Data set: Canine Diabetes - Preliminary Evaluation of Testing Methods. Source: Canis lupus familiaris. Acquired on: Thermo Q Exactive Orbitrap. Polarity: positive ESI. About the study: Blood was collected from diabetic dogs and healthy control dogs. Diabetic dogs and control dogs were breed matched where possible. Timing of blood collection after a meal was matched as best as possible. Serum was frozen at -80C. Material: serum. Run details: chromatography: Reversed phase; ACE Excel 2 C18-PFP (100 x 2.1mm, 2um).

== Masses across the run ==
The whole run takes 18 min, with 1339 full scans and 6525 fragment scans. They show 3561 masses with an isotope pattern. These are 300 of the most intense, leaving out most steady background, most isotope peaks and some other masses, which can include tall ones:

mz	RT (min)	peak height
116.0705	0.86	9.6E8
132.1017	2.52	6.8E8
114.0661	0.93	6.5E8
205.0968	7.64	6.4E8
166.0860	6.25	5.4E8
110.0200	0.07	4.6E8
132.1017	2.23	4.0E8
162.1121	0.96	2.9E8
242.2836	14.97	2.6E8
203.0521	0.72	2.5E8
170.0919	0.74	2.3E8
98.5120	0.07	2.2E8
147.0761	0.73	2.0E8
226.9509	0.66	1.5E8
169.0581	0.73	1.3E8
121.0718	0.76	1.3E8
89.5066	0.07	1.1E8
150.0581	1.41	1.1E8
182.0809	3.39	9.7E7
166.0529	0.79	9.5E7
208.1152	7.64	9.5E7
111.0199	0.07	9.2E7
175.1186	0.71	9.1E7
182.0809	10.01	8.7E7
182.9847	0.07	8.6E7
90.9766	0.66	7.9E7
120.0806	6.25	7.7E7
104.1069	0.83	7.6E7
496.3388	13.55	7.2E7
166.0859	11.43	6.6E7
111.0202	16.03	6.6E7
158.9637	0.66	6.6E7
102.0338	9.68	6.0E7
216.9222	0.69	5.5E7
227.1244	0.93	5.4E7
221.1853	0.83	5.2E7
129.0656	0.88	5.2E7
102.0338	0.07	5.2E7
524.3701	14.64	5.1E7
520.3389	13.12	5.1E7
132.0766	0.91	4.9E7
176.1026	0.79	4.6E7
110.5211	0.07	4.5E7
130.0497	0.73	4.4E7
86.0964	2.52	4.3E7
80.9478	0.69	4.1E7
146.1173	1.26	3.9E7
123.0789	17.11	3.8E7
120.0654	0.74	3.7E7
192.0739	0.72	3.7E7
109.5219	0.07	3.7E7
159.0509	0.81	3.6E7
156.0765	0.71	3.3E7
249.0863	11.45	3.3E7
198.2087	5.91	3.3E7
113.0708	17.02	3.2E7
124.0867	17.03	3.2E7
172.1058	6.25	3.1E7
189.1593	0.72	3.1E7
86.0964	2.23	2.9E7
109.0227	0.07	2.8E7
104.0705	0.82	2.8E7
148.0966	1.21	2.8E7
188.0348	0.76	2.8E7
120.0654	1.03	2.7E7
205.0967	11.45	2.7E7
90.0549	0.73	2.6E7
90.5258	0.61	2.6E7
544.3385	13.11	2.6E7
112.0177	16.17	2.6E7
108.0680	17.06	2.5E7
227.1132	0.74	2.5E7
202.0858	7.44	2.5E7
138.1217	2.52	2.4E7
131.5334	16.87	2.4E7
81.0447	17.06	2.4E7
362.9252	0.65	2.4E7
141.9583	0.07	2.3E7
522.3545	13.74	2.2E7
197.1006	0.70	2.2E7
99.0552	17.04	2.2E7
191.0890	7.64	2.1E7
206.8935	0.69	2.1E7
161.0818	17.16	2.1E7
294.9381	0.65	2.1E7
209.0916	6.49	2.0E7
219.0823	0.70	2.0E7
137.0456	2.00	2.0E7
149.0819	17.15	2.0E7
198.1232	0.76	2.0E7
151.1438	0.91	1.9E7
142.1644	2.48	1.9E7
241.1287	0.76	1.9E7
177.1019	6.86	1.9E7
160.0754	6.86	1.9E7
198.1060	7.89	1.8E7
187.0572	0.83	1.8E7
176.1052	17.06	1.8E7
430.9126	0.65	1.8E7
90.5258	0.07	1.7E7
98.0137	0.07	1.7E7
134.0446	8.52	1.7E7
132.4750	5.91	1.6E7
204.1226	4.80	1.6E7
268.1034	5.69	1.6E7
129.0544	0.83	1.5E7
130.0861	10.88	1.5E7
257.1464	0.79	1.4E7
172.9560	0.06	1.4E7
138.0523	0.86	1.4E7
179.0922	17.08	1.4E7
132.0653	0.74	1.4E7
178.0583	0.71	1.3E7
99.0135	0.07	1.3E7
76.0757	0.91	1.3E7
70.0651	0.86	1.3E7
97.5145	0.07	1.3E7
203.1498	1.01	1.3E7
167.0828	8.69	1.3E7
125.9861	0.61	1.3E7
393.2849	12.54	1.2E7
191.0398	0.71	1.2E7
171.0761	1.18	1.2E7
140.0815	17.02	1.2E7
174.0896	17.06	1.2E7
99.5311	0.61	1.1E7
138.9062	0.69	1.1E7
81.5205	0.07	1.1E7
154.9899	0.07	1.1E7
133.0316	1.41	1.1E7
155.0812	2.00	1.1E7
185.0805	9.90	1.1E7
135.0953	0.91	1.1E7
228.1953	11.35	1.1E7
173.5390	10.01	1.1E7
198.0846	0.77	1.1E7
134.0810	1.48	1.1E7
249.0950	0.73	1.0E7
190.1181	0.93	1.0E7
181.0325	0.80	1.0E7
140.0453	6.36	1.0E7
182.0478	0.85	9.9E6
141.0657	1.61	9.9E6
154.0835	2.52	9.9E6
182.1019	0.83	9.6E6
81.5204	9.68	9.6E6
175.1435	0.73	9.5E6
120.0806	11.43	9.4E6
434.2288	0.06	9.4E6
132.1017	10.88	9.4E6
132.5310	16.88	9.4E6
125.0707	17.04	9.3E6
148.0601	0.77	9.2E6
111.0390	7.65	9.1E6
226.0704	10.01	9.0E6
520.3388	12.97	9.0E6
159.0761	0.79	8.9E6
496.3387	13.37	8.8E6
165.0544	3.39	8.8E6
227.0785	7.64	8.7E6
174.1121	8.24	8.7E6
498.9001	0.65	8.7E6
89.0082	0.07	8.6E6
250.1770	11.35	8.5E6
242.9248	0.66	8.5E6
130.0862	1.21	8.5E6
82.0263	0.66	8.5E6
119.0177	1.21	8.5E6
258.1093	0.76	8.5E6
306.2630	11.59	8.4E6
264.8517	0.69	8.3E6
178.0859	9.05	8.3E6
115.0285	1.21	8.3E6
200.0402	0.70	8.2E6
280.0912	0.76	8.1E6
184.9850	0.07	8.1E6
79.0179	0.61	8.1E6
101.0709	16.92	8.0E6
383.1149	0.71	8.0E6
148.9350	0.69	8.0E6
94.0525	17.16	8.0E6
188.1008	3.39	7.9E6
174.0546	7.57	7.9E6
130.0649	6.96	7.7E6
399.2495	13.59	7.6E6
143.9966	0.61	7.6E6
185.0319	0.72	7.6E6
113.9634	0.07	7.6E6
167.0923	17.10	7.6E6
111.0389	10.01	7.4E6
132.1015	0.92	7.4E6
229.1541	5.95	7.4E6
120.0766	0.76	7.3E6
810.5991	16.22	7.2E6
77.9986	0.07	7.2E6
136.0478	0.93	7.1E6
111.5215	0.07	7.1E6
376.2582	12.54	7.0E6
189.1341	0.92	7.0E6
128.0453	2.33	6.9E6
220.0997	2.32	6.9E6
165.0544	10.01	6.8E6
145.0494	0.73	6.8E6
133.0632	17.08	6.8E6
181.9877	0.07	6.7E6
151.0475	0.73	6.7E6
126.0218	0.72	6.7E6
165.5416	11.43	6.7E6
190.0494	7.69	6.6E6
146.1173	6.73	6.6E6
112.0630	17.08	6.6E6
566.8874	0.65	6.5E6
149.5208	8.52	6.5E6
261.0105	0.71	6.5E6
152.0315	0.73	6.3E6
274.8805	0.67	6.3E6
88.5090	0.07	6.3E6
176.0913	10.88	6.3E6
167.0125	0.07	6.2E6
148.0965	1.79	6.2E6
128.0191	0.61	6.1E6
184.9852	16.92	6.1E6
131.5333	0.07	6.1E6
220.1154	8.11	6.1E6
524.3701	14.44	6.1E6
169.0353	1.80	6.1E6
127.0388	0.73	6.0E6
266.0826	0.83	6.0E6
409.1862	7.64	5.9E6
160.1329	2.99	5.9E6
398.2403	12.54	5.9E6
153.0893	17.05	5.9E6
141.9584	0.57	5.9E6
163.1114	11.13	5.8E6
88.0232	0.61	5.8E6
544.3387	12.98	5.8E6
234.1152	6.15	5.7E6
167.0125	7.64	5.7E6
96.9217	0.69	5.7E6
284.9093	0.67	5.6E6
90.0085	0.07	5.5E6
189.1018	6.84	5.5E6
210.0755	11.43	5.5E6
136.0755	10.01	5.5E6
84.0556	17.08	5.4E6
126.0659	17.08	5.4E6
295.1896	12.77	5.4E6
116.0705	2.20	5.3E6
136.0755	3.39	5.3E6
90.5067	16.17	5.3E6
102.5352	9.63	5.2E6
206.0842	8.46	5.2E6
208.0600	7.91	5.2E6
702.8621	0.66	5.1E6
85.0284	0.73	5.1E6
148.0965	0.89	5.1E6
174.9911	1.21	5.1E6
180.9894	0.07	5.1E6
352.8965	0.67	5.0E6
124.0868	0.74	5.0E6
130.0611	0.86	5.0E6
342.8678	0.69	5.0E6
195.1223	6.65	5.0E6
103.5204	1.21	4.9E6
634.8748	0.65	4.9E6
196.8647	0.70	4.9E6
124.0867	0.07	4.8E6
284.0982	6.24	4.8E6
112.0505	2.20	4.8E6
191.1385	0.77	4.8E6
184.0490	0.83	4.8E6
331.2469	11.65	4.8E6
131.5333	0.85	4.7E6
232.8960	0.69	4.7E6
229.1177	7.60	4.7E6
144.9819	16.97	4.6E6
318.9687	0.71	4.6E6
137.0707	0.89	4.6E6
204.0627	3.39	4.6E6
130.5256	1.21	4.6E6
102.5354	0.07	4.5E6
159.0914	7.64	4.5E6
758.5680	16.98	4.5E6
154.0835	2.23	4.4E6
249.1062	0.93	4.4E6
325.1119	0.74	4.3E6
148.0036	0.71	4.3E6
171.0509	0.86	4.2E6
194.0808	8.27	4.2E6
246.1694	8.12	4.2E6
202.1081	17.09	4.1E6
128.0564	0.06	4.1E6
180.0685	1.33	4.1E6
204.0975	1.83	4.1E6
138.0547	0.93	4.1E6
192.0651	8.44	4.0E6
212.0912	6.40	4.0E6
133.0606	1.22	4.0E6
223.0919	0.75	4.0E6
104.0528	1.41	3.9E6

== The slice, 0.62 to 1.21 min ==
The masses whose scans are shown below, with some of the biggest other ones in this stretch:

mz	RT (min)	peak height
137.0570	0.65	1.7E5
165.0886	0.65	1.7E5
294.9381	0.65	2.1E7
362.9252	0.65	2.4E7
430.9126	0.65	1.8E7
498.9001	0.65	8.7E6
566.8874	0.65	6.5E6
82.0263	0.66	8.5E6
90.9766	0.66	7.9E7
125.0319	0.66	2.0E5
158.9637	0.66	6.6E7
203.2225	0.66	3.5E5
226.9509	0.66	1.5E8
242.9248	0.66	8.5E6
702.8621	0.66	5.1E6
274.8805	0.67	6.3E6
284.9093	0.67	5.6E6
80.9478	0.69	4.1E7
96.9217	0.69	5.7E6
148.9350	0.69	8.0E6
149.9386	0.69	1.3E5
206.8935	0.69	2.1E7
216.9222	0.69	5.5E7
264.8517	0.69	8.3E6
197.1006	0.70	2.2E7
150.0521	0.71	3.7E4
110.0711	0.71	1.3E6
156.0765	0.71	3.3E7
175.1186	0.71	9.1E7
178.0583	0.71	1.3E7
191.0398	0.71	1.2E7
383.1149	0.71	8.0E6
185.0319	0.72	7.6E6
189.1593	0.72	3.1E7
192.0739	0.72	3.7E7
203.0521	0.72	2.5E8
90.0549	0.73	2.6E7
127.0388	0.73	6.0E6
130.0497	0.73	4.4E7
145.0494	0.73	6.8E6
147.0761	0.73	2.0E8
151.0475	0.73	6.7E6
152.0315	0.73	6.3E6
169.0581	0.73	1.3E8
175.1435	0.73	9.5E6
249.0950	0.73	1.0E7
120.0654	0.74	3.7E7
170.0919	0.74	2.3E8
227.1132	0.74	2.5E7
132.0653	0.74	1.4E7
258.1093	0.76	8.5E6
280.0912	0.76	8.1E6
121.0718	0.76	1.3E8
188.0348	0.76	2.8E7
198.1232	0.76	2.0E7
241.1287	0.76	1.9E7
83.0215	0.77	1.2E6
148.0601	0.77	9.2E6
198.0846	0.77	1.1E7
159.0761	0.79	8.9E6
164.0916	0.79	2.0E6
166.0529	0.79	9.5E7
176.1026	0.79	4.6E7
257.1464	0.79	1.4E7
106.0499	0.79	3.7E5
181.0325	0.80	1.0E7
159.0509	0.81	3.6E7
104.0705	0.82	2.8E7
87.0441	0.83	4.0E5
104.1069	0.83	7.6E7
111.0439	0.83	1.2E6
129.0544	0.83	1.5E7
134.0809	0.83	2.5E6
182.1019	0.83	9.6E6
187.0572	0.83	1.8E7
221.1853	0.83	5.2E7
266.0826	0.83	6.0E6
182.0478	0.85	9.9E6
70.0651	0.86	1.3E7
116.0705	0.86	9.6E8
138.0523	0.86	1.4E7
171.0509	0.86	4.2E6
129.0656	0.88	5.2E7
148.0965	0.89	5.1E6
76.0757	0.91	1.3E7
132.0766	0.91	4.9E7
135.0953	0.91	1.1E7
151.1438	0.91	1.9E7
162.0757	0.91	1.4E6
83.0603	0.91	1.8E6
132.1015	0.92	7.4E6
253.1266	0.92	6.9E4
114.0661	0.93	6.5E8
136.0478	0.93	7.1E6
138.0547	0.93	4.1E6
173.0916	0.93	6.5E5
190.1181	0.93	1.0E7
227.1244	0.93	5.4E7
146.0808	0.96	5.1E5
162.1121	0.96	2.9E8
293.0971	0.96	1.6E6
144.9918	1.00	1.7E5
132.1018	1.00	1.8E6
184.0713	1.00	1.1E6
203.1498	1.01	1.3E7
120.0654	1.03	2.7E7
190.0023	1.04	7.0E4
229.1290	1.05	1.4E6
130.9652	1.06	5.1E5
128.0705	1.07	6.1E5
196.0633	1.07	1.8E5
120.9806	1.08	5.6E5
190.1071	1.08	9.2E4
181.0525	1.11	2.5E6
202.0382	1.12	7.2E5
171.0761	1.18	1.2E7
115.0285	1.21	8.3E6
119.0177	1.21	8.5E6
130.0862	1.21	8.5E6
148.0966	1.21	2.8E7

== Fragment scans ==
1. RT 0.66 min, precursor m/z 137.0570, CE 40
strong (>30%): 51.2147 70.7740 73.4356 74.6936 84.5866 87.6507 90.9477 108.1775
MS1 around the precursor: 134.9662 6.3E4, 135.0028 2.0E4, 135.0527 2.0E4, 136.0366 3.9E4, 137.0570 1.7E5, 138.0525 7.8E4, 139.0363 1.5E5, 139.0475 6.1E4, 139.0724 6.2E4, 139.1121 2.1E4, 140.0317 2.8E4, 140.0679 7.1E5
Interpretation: Ion formula C6H10NaO2+; adduct and structure open. This ion alone may not settle the call. Much of the strong signal is not assigned to this ion.

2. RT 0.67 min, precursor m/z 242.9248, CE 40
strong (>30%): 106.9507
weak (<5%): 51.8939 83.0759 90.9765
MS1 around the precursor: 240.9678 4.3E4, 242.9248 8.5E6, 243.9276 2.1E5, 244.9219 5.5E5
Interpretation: Probably not a sample metabolite as such: salt cluster ion, C3H3O6Na3K+.

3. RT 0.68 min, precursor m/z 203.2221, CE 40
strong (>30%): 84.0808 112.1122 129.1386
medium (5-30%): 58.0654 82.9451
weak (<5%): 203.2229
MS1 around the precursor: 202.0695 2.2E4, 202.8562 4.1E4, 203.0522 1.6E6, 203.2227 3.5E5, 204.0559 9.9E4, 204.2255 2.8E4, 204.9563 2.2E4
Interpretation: [M+H]+ of Spermine (C10H26N4); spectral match. C(CCNCCCN)CNCCCN. Class: Organic nitrogen compounds / Organonitrogen compounds.
Assigned peaks:
203.2229 C10H27N4+ (precursor)
129.1386 C7H17N2+ from *CCCCNCCCN
84.0808 C5H10N+
58.0654 C3H8N+

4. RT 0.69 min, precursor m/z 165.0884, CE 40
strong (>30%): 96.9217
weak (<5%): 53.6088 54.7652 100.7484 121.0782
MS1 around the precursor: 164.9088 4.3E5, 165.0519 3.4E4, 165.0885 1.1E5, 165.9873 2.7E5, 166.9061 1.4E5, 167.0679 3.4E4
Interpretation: Tentative composition C8H14NaO2+. This ion alone may not settle the call. Much of the strong signal is not assigned to this ion. The spectrum may be mixed.

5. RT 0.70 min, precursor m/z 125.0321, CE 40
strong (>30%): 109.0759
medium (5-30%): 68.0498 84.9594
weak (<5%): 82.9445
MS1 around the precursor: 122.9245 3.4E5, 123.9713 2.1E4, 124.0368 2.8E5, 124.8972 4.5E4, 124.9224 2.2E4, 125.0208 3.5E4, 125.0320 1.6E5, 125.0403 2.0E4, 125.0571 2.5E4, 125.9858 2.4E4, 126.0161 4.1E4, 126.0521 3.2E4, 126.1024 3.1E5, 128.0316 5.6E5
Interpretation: Unassigned.

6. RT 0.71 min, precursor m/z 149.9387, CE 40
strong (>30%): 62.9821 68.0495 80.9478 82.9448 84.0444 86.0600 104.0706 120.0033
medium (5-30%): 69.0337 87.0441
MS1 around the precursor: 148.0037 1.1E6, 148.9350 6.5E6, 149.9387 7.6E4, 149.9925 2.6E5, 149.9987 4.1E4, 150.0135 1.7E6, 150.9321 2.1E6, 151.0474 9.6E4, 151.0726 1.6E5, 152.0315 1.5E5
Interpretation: No annotation. The spectrum may be mixed.

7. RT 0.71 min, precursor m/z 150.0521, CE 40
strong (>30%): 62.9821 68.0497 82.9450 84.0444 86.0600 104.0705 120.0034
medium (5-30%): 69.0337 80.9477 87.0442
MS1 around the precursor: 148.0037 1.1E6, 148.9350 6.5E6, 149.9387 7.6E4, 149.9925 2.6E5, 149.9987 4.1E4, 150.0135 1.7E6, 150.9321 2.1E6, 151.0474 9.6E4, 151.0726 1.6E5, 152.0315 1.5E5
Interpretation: Unassigned. The spectrum may be mixed.

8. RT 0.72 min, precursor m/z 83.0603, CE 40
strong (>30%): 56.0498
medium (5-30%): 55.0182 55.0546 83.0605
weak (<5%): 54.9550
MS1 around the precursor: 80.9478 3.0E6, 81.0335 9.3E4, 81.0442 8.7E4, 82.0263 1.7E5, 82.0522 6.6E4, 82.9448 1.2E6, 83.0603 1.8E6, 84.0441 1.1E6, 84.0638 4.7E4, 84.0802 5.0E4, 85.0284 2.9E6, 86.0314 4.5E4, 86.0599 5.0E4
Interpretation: Ion formula C4H7N2+; adduct and structure open. May be an in-source fragment.
Assigned peaks:
83.0605 C4H7N2+ (precursor)
56.0498 C3H6N+ (HCN lost)

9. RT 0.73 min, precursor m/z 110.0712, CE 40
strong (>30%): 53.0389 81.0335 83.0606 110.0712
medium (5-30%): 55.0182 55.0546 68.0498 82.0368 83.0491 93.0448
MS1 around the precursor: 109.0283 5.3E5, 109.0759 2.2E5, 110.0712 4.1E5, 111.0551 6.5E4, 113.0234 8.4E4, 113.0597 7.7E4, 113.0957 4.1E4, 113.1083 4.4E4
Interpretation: Ion formula C5H8N3+; adduct and structure open. May be an in-source fragment.
Assigned peaks:
110.0712 C5H8N3+ (precursor)
93.0448 C5H5N2+ (NH3 lost)
83.0606 C4H7N2+ (HCN lost)
68.0498 C4H6N+ (CH2N2 lost)
55.0546 C4H7+ (CHN3 lost)
53.0389 C4H5+ (CH3N3 lost)

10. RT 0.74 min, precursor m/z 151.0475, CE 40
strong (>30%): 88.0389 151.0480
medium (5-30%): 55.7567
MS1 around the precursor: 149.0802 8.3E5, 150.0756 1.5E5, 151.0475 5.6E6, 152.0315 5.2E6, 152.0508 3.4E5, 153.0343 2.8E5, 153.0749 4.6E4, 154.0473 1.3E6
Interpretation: Ion C5H8N2NaO2+, likely [M+Na]+ of C5H8N2O2; structure open. This ion alone may not settle the call.
Assigned peaks:
151.0480 C5H8N2NaO2+ (precursor)
88.0389 C3H6NO2+ (C2H2NNa lost)

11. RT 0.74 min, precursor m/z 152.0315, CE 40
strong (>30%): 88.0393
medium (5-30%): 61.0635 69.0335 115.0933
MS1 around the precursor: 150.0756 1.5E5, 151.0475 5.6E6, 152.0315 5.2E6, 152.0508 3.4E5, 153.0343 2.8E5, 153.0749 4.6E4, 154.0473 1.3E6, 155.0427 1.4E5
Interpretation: Tentative composition C5H7NNaO3+.
Assigned peaks:
88.0393 C3H6NO2+ (C2HNaO lost)
69.0335 C4H5O+ (CH2NNaO2 lost)
Chance of each structure for C5H7NO3 [M+Na]+:
Pyroglutamic acid, O=C1CCC(C(=O)O)N1 15%
not listed 85%

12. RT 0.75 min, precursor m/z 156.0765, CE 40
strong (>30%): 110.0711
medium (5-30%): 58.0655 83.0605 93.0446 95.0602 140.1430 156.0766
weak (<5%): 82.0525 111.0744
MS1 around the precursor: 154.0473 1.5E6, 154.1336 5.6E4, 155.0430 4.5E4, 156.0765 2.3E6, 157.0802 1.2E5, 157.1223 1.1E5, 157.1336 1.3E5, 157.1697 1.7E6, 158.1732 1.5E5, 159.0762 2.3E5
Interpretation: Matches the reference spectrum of histidine. Formula C6H9N3O2, ion [M+H]+, structure C(N)(Cc1cnc[nH]1)C(=O)O. (Organic acids and derivatives / Carboxylic acids and derivatives).
Assigned peaks:
156.0766 C6H10N3O2+ (precursor)
110.0711 C5H8N3+ histidine immonium
95.0602 C5H7N2+ (CH3NO2 lost)
93.0446 C5H5N2+ (CH5NO2 lost)
83.0605 C4H7N2+ from *Cc1cnc[nH]1

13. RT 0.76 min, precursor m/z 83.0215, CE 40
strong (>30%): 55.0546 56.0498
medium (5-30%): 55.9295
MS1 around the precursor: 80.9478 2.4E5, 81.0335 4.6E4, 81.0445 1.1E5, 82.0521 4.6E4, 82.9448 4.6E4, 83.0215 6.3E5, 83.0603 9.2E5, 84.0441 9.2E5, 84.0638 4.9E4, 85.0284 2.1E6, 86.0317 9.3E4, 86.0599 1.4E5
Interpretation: Tentative composition CH4N2NaO+. The spectrum may be mixed.

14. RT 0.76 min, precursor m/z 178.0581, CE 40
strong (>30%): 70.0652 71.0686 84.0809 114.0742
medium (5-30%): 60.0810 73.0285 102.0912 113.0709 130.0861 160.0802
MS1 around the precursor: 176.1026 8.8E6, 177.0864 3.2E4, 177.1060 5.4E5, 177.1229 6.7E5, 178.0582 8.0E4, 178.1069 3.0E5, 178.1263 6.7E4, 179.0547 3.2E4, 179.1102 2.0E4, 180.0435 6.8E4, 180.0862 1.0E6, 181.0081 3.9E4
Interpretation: Appears at about the same time as scan 12, and together they fit one molecule, C6H9N3O2, as [M+H]+ there and [M+Na]+ here. That would make the ion C6H9N3NaO2+.

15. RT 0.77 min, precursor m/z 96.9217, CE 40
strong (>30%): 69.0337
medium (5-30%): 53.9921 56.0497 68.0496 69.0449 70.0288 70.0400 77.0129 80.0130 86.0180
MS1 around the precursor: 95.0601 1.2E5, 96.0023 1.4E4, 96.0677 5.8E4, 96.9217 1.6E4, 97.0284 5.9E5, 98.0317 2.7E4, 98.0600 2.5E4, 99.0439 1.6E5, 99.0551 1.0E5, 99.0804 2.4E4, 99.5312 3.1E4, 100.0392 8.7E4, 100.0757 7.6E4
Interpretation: Unassigned. The spectrum may be mixed.

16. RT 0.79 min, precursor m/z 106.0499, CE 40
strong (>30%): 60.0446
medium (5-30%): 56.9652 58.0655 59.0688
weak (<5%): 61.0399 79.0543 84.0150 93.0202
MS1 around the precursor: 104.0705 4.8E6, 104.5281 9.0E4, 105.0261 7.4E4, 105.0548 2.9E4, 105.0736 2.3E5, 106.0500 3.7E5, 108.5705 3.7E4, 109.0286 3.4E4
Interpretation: Ion formula C3H8NO3+; adduct and structure open.
Assigned peaks:
60.0446 C2H6NO+ (CH2O2 lost)
Chance of each structure for C3H7NO3 [M+H]+:
SERINE, NC(CO)C(=O)O 10%
not listed 90%

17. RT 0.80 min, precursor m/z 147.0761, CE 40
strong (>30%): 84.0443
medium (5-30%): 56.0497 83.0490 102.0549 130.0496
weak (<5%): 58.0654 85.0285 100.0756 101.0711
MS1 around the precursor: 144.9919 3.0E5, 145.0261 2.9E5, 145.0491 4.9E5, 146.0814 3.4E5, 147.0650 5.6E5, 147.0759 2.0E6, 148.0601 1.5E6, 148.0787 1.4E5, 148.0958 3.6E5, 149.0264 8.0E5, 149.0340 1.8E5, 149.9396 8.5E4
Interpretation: [M+H]+, C5H10N2O3, OC(=N)CCC(N)C(=O)O, Glutamine [level 2]. Class: Organic acids and derivatives > Carboxylic acids and derivatives.
Assigned peaks:
130.0496 C5H8NO3+ (NH3 lost)
102.0549 C4H8NO2+ (CH3NO lost)
101.0711 C4H9N2O+ (CH2O2 lost)
85.0285 C4H5O2+ (CH6N2O lost)
84.0443 C4H6NO+ (CH5NO2 lost)
56.0497 C3H6N+ (C2H5NO3 lost)

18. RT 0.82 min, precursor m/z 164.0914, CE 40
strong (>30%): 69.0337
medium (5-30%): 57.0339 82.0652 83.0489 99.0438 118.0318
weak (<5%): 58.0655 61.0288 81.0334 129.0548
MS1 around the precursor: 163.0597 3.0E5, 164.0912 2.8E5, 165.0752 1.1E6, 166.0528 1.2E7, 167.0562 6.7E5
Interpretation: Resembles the [M+H]+ spectrum of Arabino-2-deoxyhexose (OCC1OC(O)CC(O)C1O, m/z 165.0757); the precursor differs by +HN -O. Likely C6H13NO4, observed as [M+H]+. Likely change: O replaced by NH (such as acid to amide). The formula is firmer than the structure.
Assigned peaks:
129.0548 C6H9O3+ (H2O + NH3 lost)
99.0438 C5H7O2+
83.0489 C5H7O+
82.0652 C5H8N+
81.0334 C5H5O+
69.0337 C4H5O+
61.0288 C2H5O2+
58.0655 C3H8N+
57.0339 C3H5O+

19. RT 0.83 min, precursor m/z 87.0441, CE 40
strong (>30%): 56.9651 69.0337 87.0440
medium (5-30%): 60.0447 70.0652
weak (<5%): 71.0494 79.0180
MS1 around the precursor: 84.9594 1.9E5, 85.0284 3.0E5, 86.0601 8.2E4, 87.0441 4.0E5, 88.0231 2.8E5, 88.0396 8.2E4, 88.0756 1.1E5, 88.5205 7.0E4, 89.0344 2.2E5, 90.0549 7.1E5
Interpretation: Ion C4H7O2+, likely [M+H]+ of C4H6O2; structure open.

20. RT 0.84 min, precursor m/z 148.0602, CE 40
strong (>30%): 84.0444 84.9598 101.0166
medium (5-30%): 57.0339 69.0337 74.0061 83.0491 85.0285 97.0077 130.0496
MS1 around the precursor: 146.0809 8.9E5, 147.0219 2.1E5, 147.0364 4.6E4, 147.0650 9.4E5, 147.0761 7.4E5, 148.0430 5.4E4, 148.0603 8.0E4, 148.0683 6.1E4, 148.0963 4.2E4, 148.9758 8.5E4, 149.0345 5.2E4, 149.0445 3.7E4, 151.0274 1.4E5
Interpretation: Ion C5H10NO4+, likely [M+H]+ of C5H9NO4; structure open. Likely class: Carboxylic acids and derivatives. The spectrum may be mixed.
Assigned peaks:
130.0496 C5H8NO3+ (H2O lost)
85.0285 C4H5O2+ (CH5NO2 lost)
84.0444 C4H6NO+ (CH2O2 + H2O lost)
69.0337 C4H5O+ (CH5NO3 lost)
57.0339 C3H5O+ (C2H5NO3 lost)
Chance of each structure for C5H9NO4 [M+H]+:
glutamic acid, NC(CCC(=O)O)C(=O)O 36%
4-Hydroxyglutamate semialdehyde, NC(CC(O)C=O)C(=O)O 7%
not listed 57%

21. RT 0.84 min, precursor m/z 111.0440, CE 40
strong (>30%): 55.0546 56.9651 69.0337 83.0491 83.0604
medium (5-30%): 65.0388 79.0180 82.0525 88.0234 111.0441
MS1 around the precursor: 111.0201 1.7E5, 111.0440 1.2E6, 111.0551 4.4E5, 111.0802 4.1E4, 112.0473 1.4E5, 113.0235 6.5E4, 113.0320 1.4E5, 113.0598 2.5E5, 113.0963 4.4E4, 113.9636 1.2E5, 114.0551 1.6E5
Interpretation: Ion formula C6H7O2+; adduct and structure open.
Assigned peaks:
111.0441 C6H7O2+ (precursor)
83.0491 C5H7O+ (CO lost)
79.0180 C5H3O+ (CH4O lost)
69.0337 C4H5O+ (C2H2O lost)
65.0388 C5H5+ (CH2O2 lost)
55.0546 C4H7+ (C2O2 lost)
Chance of each structure:
4-hydroxy-3-methoxycyclopent-2-en-1-one, COC1=CC(=O)CC1O as [M+H-H2O]+ 20%
Hydroquinone, Oc1ccc(O)cc1 as [M+H]+ 7%
not listed 73%

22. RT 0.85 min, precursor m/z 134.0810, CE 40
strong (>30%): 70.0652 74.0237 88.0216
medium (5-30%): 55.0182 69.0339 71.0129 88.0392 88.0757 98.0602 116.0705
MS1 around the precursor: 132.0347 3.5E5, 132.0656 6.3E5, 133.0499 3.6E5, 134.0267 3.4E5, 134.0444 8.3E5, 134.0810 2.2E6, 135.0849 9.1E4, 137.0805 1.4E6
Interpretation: Ion C5H12NO3+, likely [M+H]+ of C5H11NO3; structure open. Likely class: Carboxylic acids and derivatives.
Assigned peaks:
116.0705 C5H10NO2+ (H2O lost)
98.0602 C5H8NO+ (2 H2O lost)
88.0757 C4H10NO+ (CH2O2 lost)
88.0392 C3H6NO2+ (C2H6O lost)
74.0237 C2H4NO2+ (C3H8O lost)
71.0129 C3H3O2+
70.0652 C4H8N+ (CH2O2 + H2O lost)
69.0339 C4H5O+
55.0182 C3H3O+
Chance of each structure for C5H11NO3 [M+H]+:
2-amino-4-hydroxypentanoic acid, CC(O)CC(N)C(=O)O 49%
CCC(O)C(N)C(=O)O 5%
not listed 46%

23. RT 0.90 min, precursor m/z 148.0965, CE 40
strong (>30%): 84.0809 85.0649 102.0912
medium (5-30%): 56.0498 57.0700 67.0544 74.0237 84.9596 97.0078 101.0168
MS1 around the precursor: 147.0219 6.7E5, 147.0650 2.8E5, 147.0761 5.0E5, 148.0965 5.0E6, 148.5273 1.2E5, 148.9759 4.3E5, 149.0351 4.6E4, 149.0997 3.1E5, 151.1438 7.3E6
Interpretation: Ion formula C6H14NO3+; adduct and structure open. Likely class: Carboxylic acids and derivatives.
Assigned peaks:
102.0912 C5H12NO+ (CH2O2 lost)
85.0649 C5H9O+ (CH5NO2 lost)
84.0809 C5H10N+ (CH2O2 + H2O lost)
74.0237 C2H4NO2+ (C4H10O lost)
67.0544 C5H7+
57.0700 C4H9+ (C2H5NO3 lost)
56.0498 C3H6N+ (C3H8O3 lost)

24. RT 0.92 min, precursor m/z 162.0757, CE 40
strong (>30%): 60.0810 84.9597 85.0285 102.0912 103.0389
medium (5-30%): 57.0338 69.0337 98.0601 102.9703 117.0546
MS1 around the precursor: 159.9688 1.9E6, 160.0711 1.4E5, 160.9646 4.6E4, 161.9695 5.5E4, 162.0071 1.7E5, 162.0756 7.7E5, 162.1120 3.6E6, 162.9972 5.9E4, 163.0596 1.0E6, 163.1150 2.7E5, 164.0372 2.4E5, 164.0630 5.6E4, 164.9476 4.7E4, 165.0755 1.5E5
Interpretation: Ion formula C6H12NO4+; adduct and structure open.
Assigned peaks:
117.0546 C5H9O3+ (CH3NO lost)
103.0389 C4H7O3+ (C2H5NO lost)
98.0601 C5H8NO+ (CH2O2 + H2O lost)
85.0285 C4H5O2+ (C2H7NO2 lost)
69.0337 C4H5O+ (C2H7NO3 lost)
60.0810 C3H10N+
57.0338 C3H5O+
Chance of each structure for C6H11NO4 [M+H]+:
3-aminoadipic acid, NC(CCC(=O)O)CC(=O)O 5%
Aminoadipate, NC(CCCC(=O)O)C(=O)O 4%
6-amino-4-hydroxy-6-oxohexanoic acid, NC(=O)CC(O)CCC(=O)O 4%
not listed 87%

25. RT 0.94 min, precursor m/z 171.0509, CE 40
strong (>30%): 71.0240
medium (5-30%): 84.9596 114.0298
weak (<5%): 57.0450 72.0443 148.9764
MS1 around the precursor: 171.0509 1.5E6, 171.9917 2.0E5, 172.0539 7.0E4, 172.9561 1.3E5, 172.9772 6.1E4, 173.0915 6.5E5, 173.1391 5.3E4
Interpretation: Ion C5H7N4O3+, likely [M+H]+ of C5H6N4O3; structure open.
Assigned peaks:
114.0298 C3H4N3O2+ (C2H3NO lost)
72.0443 C3H6NO+ (C2HN3O2 lost)
71.0240 C2H3N2O+

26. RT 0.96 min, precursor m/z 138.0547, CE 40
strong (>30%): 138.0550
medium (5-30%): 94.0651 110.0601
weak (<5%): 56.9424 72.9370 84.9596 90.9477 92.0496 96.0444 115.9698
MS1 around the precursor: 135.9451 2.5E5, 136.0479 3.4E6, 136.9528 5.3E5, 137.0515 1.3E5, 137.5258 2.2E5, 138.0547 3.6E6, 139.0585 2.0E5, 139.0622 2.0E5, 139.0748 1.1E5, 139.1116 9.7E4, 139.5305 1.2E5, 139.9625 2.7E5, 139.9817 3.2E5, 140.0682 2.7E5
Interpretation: Ion formula C7H8NO2+; adduct and structure open. Likely class: Pyridines and derivatives.
Assigned peaks:
138.0550 C7H8NO2+ (precursor)
110.0601 C6H8NO+ (CO lost)
96.0444 C5H6NO+ (C2H2O lost)
94.0651 C6H8N+ (CO2 lost)
92.0496 C6H6N+ (CH2O2 lost)

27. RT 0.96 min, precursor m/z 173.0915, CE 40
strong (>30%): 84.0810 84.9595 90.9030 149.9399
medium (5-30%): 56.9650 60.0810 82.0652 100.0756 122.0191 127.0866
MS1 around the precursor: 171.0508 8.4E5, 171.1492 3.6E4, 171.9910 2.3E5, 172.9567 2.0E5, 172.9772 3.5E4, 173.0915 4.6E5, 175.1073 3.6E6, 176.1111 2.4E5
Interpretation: Ion formula C7H13N2O3+; adduct and structure open. A better scan would help confirm this. Much of the strong signal is not assigned to this ion.

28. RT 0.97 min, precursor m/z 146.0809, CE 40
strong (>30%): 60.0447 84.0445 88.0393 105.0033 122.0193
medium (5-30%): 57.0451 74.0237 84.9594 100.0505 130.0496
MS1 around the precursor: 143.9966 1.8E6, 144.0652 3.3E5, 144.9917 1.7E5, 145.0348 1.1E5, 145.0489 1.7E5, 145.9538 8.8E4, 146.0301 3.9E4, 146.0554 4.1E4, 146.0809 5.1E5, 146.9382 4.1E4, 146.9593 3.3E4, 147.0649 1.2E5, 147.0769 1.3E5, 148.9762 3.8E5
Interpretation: Ion C6H12NO3+, likely [M+H]+ of C6H11NO3; structure open.
Assigned peaks:
130.0496 C5H8NO3+ (CH4 lost)
88.0393 C3H6NO2+ (C3H6O lost)
84.0445 C4H6NO+ (C2H6O2 lost)
74.0237 C2H4NO2+ (C4H8O lost)
60.0447 C2H6NO+ (C4H6O2 lost)

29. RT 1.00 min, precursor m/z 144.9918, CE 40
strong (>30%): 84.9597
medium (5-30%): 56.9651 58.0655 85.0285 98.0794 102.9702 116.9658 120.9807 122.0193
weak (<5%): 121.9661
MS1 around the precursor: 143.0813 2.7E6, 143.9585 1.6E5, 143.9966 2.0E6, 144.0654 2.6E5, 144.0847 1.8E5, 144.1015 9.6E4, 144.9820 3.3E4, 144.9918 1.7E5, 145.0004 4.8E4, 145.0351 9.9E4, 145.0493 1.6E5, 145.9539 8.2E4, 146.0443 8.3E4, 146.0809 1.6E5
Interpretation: Likely inorganic or metal-containing ion. The spectrum may be mixed.

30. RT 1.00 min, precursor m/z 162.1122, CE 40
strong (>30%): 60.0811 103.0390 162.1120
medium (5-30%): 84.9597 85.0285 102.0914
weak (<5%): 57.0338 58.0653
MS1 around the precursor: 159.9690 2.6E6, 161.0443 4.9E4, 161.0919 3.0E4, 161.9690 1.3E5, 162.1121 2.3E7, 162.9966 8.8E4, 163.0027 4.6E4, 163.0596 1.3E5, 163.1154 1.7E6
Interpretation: Ion formula C7H16NO3+; adduct and structure open.
Assigned peaks:
162.1120 C7H16NO3+ (precursor)
103.0390 C4H7O3+ (C3H9N lost)
102.0914 C5H12NO+ (C2H4O2 lost)
85.0285 C4H5O2+
60.0811 C3H10N+
57.0338 C3H5O+

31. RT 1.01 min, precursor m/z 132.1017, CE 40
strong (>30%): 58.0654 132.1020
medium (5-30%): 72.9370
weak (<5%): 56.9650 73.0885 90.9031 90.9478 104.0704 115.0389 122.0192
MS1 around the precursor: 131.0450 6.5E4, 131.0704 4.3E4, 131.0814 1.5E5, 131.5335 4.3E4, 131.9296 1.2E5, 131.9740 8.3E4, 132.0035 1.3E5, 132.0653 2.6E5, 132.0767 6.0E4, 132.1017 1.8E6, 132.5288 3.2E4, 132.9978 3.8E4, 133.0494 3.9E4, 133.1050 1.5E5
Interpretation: Ion formula C6H14NO2+; adduct and structure open. Likely class: Carboxylic acids and derivatives.
Assigned peaks:
132.1020 C6H14NO2+ (precursor)
104.0704 C4H10NO2+ (C2H4 lost)
58.0654 C3H8N+ (C3H6O2 lost)
Chance of each structure for C6H14NO2 [M]+:
carboxymethyl-ethyl-dimethylazanium, CC[N+](C)(C)CC(=O)O 6%
(2-methoxy-2-oxoethyl)-trimethylazanium, COC(=O)C[N+](C)(C)C 4%
not listed 90%

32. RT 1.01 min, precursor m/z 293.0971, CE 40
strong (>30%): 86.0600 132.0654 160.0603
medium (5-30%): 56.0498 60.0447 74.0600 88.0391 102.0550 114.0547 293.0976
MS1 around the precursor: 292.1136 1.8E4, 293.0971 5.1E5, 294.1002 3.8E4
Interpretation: [M+H]+, C10H16N2O8, O=C(O)CN(CCN(CC(=O)O)CC(=O)O)CC(=O)O, EDTA [level 2]. (Organic acids and derivatives / Carboxylic acids and derivatives).
Assigned peaks:
293.0976 C10H17N2O8+ (precursor)
160.0603 C6H10NO4+ from *CCN(CC(=O)O)CC(=O)O
132.0654 C5H10NO3+
114.0547 C5H8NO2+
102.0550 C4H8NO2+
88.0391 C3H6NO2+
86.0600 C4H8NO+
74.0600 C3H8NO+
60.0447 C2H6NO+
56.0498 C3H6N+

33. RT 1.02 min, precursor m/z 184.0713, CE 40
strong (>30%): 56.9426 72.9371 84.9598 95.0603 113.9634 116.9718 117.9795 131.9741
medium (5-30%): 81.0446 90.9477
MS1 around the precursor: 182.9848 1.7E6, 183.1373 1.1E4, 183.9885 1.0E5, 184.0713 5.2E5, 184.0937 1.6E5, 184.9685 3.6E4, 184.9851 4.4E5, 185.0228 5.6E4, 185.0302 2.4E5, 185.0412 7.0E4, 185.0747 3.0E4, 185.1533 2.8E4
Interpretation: No annotation.

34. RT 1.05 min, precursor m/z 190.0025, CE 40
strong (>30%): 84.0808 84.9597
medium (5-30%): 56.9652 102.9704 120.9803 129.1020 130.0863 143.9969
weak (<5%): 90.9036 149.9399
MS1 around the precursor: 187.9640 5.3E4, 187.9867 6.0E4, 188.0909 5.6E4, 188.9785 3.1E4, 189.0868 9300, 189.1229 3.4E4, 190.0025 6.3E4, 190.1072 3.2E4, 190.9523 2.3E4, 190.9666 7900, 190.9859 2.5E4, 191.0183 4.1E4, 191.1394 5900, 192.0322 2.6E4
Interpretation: Likely inorganic or metal-containing ion.

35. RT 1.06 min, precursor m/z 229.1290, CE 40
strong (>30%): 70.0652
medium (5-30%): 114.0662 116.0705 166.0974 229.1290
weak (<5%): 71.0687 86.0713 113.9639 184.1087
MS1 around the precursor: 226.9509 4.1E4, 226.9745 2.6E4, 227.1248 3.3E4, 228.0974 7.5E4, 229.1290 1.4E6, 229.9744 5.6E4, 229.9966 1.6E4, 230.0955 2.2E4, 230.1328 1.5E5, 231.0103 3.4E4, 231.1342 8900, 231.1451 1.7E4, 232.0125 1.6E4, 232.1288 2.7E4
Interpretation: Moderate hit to N(delta)-(5-Methyl-4-oxo-2-imidazolin-2-yl)ornithine, O=C(O)C(N)CCCNC1=NC(C)C(=O)N1; C9H16N4O3 as [M+H]+. The formula is firmer than the structure. The isomer Cc1[nH]c(NCCCC(N)C(=O)O)nc1O fits about as well. (Carboxylic acids and derivatives).
Assigned peaks:
229.1290 C9H17N4O3+ (precursor)
184.1087 C8H14N3O2+ (CH3NO lost)
166.0974 C8H12N3O+ (CH5NO2 lost)
116.0705 C5H10NO2+
114.0662 C4H8N3O+
86.0713 C3H8N3+
70.0652 C4H8N+

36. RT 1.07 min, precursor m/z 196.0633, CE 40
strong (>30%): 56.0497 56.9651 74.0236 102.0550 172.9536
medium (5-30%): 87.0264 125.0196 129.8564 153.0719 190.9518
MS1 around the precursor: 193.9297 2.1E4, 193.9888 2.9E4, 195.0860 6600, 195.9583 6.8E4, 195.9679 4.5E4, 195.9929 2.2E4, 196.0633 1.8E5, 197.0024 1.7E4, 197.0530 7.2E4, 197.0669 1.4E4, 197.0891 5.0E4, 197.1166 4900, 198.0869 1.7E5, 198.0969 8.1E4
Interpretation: Tentative composition C6H14NO4S+. Likely class: Carboxylic acids and derivatives.
Assigned peaks:
102.0550 C4H8NO2+ (C2H6O2S lost)
87.0264 C4H7S+
74.0236 C2H4NO2+
56.0497 C3H6N+
Chance of each structure for C6H13NO4S [M+H]+:
2-amino-4-ethylsulfonylbutanoic acid, CCS(=O)(=O)CCC(N)C(=O)O 14%
not listed 86%

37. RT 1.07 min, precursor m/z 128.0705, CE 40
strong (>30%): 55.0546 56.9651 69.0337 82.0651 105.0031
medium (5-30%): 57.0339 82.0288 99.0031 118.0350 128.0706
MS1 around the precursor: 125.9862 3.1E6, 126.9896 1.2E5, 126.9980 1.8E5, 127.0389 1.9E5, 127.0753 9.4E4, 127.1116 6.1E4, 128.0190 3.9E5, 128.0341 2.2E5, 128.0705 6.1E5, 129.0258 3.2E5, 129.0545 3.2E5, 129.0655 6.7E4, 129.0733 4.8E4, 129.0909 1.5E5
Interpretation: Ion formula C6H10NO2+; adduct and structure open.
Assigned peaks:
128.0706 C6H10NO2+ (precursor)
82.0651 C5H8N+ (CH2O2 lost)
82.0288 C4H4NO+ (C2H6O lost)
69.0337 C4H5O+ (C2H5NO lost)
57.0339 C3H5O+ (C3H5NO lost)
55.0546 C4H7+ (C2H3NO2 lost)

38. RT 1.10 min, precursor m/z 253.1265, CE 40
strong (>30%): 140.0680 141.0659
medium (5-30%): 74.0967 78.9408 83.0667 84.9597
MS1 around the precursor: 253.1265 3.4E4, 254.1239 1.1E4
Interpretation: Unknown.

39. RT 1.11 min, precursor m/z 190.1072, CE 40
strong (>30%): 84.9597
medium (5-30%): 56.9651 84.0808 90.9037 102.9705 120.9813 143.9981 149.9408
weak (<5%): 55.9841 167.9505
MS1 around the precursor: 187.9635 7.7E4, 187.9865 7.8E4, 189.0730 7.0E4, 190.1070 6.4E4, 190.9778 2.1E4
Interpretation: Tentative composition C8H16NO4+. Much of the strong signal is not assigned to this ion.

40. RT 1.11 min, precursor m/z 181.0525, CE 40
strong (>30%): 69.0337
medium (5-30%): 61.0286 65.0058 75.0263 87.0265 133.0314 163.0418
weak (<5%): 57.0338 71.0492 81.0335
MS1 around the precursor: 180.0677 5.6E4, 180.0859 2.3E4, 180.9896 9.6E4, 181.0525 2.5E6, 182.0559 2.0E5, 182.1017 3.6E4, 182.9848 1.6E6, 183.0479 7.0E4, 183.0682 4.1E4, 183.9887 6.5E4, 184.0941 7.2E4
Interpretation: Ion C6H13O4S+, likely [M+H]+ of C6H12O4S; structure open.
Assigned peaks:
163.0418 C6H11O3S+ (H2O lost)
133.0314 C5H9O2S+ (CH4O2 lost)
87.0265 C4H7S+ (C2H6O4 lost)
81.0335 C5H5O+
75.0263 C3H7S+
71.0492 C4H7O+
69.0337 C4H5O+
65.0058 CH5OS+
61.0286 C2H5O2+
57.0338 C3H5O+
Chance of each structure for C6H12O4S [M+H]+:
C[S+]([O-])C=CC(O)C(O)CO (in silico) 7%
5-(hydroxymethyl)-3-methylsulfanyloxolane-2,4-diol, CSC1C(O)OC(CO)C1O 4%
2-(hydroxymethyl)-4-methylsulfanyloxolane-3,4-diol, CSC1(O)COC(CO)C1O 3%
not listed 86%

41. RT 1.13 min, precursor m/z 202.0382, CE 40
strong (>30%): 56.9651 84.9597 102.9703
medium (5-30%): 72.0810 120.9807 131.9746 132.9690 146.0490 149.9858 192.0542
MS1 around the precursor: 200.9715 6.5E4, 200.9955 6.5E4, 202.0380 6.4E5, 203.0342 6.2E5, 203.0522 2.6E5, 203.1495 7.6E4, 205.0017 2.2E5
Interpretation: Probably not a sample metabolite as such: calcium adduct ion, CaC6H12NO4+.

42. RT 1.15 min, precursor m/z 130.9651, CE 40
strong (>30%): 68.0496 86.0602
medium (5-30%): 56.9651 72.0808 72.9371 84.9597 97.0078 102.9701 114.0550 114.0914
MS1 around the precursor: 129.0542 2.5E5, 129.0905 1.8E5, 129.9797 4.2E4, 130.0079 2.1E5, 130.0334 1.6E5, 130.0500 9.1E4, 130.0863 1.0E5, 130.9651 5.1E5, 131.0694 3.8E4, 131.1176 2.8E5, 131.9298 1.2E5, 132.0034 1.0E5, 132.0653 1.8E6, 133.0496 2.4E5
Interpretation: Precursor loses CH2O2 to 84.9597.

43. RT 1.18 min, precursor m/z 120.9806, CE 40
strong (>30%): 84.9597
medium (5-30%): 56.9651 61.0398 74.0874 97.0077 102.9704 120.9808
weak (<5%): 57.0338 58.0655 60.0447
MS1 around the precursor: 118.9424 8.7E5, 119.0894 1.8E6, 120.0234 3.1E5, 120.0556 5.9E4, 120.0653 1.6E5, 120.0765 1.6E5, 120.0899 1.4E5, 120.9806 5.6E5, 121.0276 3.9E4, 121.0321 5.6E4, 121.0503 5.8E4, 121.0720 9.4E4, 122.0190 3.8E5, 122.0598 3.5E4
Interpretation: Likely inorganic or metal-containing ion.

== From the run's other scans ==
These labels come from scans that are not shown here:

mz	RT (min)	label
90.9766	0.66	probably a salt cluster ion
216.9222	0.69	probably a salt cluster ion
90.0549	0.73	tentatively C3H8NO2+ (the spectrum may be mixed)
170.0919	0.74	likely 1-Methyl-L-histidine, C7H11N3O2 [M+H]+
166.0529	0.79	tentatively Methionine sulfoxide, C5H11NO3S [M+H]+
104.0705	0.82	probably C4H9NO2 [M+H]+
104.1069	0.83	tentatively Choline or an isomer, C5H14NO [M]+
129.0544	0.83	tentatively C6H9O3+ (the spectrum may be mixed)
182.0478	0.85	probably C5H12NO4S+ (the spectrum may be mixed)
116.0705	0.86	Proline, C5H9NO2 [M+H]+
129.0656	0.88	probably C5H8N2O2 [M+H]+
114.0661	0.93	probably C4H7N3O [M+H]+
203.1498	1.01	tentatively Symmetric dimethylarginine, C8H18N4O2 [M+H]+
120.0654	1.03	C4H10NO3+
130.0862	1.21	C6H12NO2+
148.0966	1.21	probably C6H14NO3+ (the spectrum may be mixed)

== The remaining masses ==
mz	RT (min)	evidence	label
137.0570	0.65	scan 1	probably C6H10NaO2+ (the spectrum may be mixed)
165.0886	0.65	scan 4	tentatively C8H14NaO2+ (the spectrum may be mixed)
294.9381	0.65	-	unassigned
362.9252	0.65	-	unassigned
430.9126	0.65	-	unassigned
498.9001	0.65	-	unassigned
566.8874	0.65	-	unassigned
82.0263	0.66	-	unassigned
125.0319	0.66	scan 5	unassigned
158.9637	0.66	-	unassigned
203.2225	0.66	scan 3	putatively Spermine, C10H26N4 [M+H]+
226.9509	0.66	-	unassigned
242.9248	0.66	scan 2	probably a salt cluster ion
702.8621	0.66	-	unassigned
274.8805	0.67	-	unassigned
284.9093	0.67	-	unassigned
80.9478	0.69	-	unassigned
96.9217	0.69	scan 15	unassigned
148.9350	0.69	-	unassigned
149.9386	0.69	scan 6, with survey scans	probably an isotope peak of 148.9350
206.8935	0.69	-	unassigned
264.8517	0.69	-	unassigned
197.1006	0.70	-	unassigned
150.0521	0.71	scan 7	unassigned
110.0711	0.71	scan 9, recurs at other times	C5H8N3+ (perhaps background, or a peak's tail)
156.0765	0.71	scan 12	putatively histidine, C6H9N3O2 [M+H]+
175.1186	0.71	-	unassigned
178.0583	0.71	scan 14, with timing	probably [M+Na]+ of the molecule that gives 156.0765 (putatively histidine)
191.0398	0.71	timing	probably [M+2Na-H]+ of the molecule that gives 147.0761 (putatively Glutamine)
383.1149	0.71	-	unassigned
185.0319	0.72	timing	probably [M+K]+ of the molecule that gives 147.0761 (putatively Glutamine)
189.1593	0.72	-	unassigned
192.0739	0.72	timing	probably [M+Na]+ of the molecule that gives 170.0919 (likely 1-Methyl-L-histidine)
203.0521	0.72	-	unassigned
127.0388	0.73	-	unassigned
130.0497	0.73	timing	probably [M+H-NH3]+ of the molecule that gives 147.0761 (putatively Glutamine)
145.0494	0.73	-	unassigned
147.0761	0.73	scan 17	putatively Glutamine, C5H10N2O3 [M+H]+
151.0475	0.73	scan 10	probably C5H8N2O2 [M+Na]+
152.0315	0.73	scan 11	tentatively C5H7NNaO3+
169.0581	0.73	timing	probably [M+Na]+ of the molecule that gives 147.0761 (putatively Glutamine)
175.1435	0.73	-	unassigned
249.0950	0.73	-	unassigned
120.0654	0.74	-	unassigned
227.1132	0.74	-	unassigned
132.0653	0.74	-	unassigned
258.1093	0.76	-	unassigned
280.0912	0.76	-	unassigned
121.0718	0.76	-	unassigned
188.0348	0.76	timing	probably [M+Na]+ of the molecule that gives 166.0529 (tentatively Methionine sulfoxide)
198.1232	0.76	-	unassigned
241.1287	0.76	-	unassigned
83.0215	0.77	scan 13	tentatively CH4N2NaO+ (the spectrum may be mixed)
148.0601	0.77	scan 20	probably C5H9NO4 [M+H]+ (the spectrum may be mixed)
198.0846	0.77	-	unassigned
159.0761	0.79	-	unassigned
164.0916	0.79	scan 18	probably C6H13NO4 [M+H]+
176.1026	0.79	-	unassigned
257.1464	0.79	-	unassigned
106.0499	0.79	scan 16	C3H8NO3+
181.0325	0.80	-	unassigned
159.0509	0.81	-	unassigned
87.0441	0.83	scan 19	probably C4H6O2 [M+H]+
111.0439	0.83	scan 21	C6H7O2+
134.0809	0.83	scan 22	probably C5H11NO3 [M+H]+
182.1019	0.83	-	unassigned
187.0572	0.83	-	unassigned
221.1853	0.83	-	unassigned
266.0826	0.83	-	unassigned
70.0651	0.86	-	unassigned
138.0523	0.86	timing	probably [M+Na]+ of the molecule that gives 116.0705 (Proline)
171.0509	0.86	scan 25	probably C5H6N4O3 [M+H]+
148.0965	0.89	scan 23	C6H14NO3+
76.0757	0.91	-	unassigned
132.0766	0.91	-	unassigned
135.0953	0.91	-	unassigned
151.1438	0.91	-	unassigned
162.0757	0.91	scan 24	C6H12NO4+
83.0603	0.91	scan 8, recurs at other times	C4H7N2+ (perhaps background, or a peak's tail)
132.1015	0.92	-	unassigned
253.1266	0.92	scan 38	unassigned
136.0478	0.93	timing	probably [M+Na]+ of the molecule that gives 114.0661 (C4H7N3O)
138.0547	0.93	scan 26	C7H8NO2+
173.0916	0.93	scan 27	probably C7H13N2O3+ (the spectrum may be mixed)
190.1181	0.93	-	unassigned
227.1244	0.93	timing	probably [2M+H]+ of the molecule that gives 114.0661 (C4H7N3O)
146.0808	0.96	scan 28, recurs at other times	probably C6H11NO3 [M+H]+ (perhaps background, or a peak's tail)
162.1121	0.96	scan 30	C7H16NO3+
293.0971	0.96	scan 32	putatively EDTA, C10H16N2O8 [M+H]+, usually a lab contaminant
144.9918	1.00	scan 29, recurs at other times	probably an inorganic or metal-containing ion (perhaps background, or a peak's tail)
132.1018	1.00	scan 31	C6H14NO2+
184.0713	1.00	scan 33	unassigned
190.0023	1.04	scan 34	probably an inorganic or metal-containing ion
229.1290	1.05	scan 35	tentatively N(delta)-(5-Methyl-4-oxo-2-imidazolin-2-yl)ornithine or an isomer, C9H16N4O3 [M+H]+
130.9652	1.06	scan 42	unassigned
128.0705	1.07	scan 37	C6H10NO2+
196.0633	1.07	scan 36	tentatively C6H14NO4S+
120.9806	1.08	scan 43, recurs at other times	probably an inorganic or metal-containing ion (perhaps background, or a peak's tail)
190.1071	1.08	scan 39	tentatively C8H16NO4+ (the spectrum may be mixed)
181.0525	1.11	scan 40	probably C6H12O4S [M+H]+
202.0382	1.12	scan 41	probably a calcium adduct ion
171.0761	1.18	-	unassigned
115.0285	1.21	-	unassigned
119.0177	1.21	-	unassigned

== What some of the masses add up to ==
- At 0.71 min, 2 masses probably come from one molecule, putatively histidine (C6H9N3O2): 156.0765 [M+H]+ and 178.0583 [M+Na]+.
- At 0.73 min, 5 masses probably come from one molecule, putatively Glutamine (C5H10N2O3): 147.0761 [M+H]+, 169.0581 [M+Na]+, 185.0319 [M+K]+, 191.0398 [M+2Na-H]+ and 130.0497 [M+H-NH3]+.
- At 0.74 min, 2 masses probably come from one molecule, likely 1-Methyl-L-histidine (C7H11N3O2): 170.0919 [M+H]+ and 192.0739 [M+Na]+.
- At 0.79 min, 2 masses probably come from one molecule, tentatively Methionine sulfoxide (C5H11NO3S): 166.0529 [M+H]+ and 188.0348 [M+Na]+.
- At 0.86 min, 2 masses probably come from one molecule, Proline (C5H9NO2): 116.0705 [M+H]+ and 138.0523 [M+Na]+.
- At 0.93 min, 3 masses probably come from one molecule, C4H7N3O: 114.0661 [M+H]+, 136.0478 [M+Na]+ and 227.1244 [2M+H]+.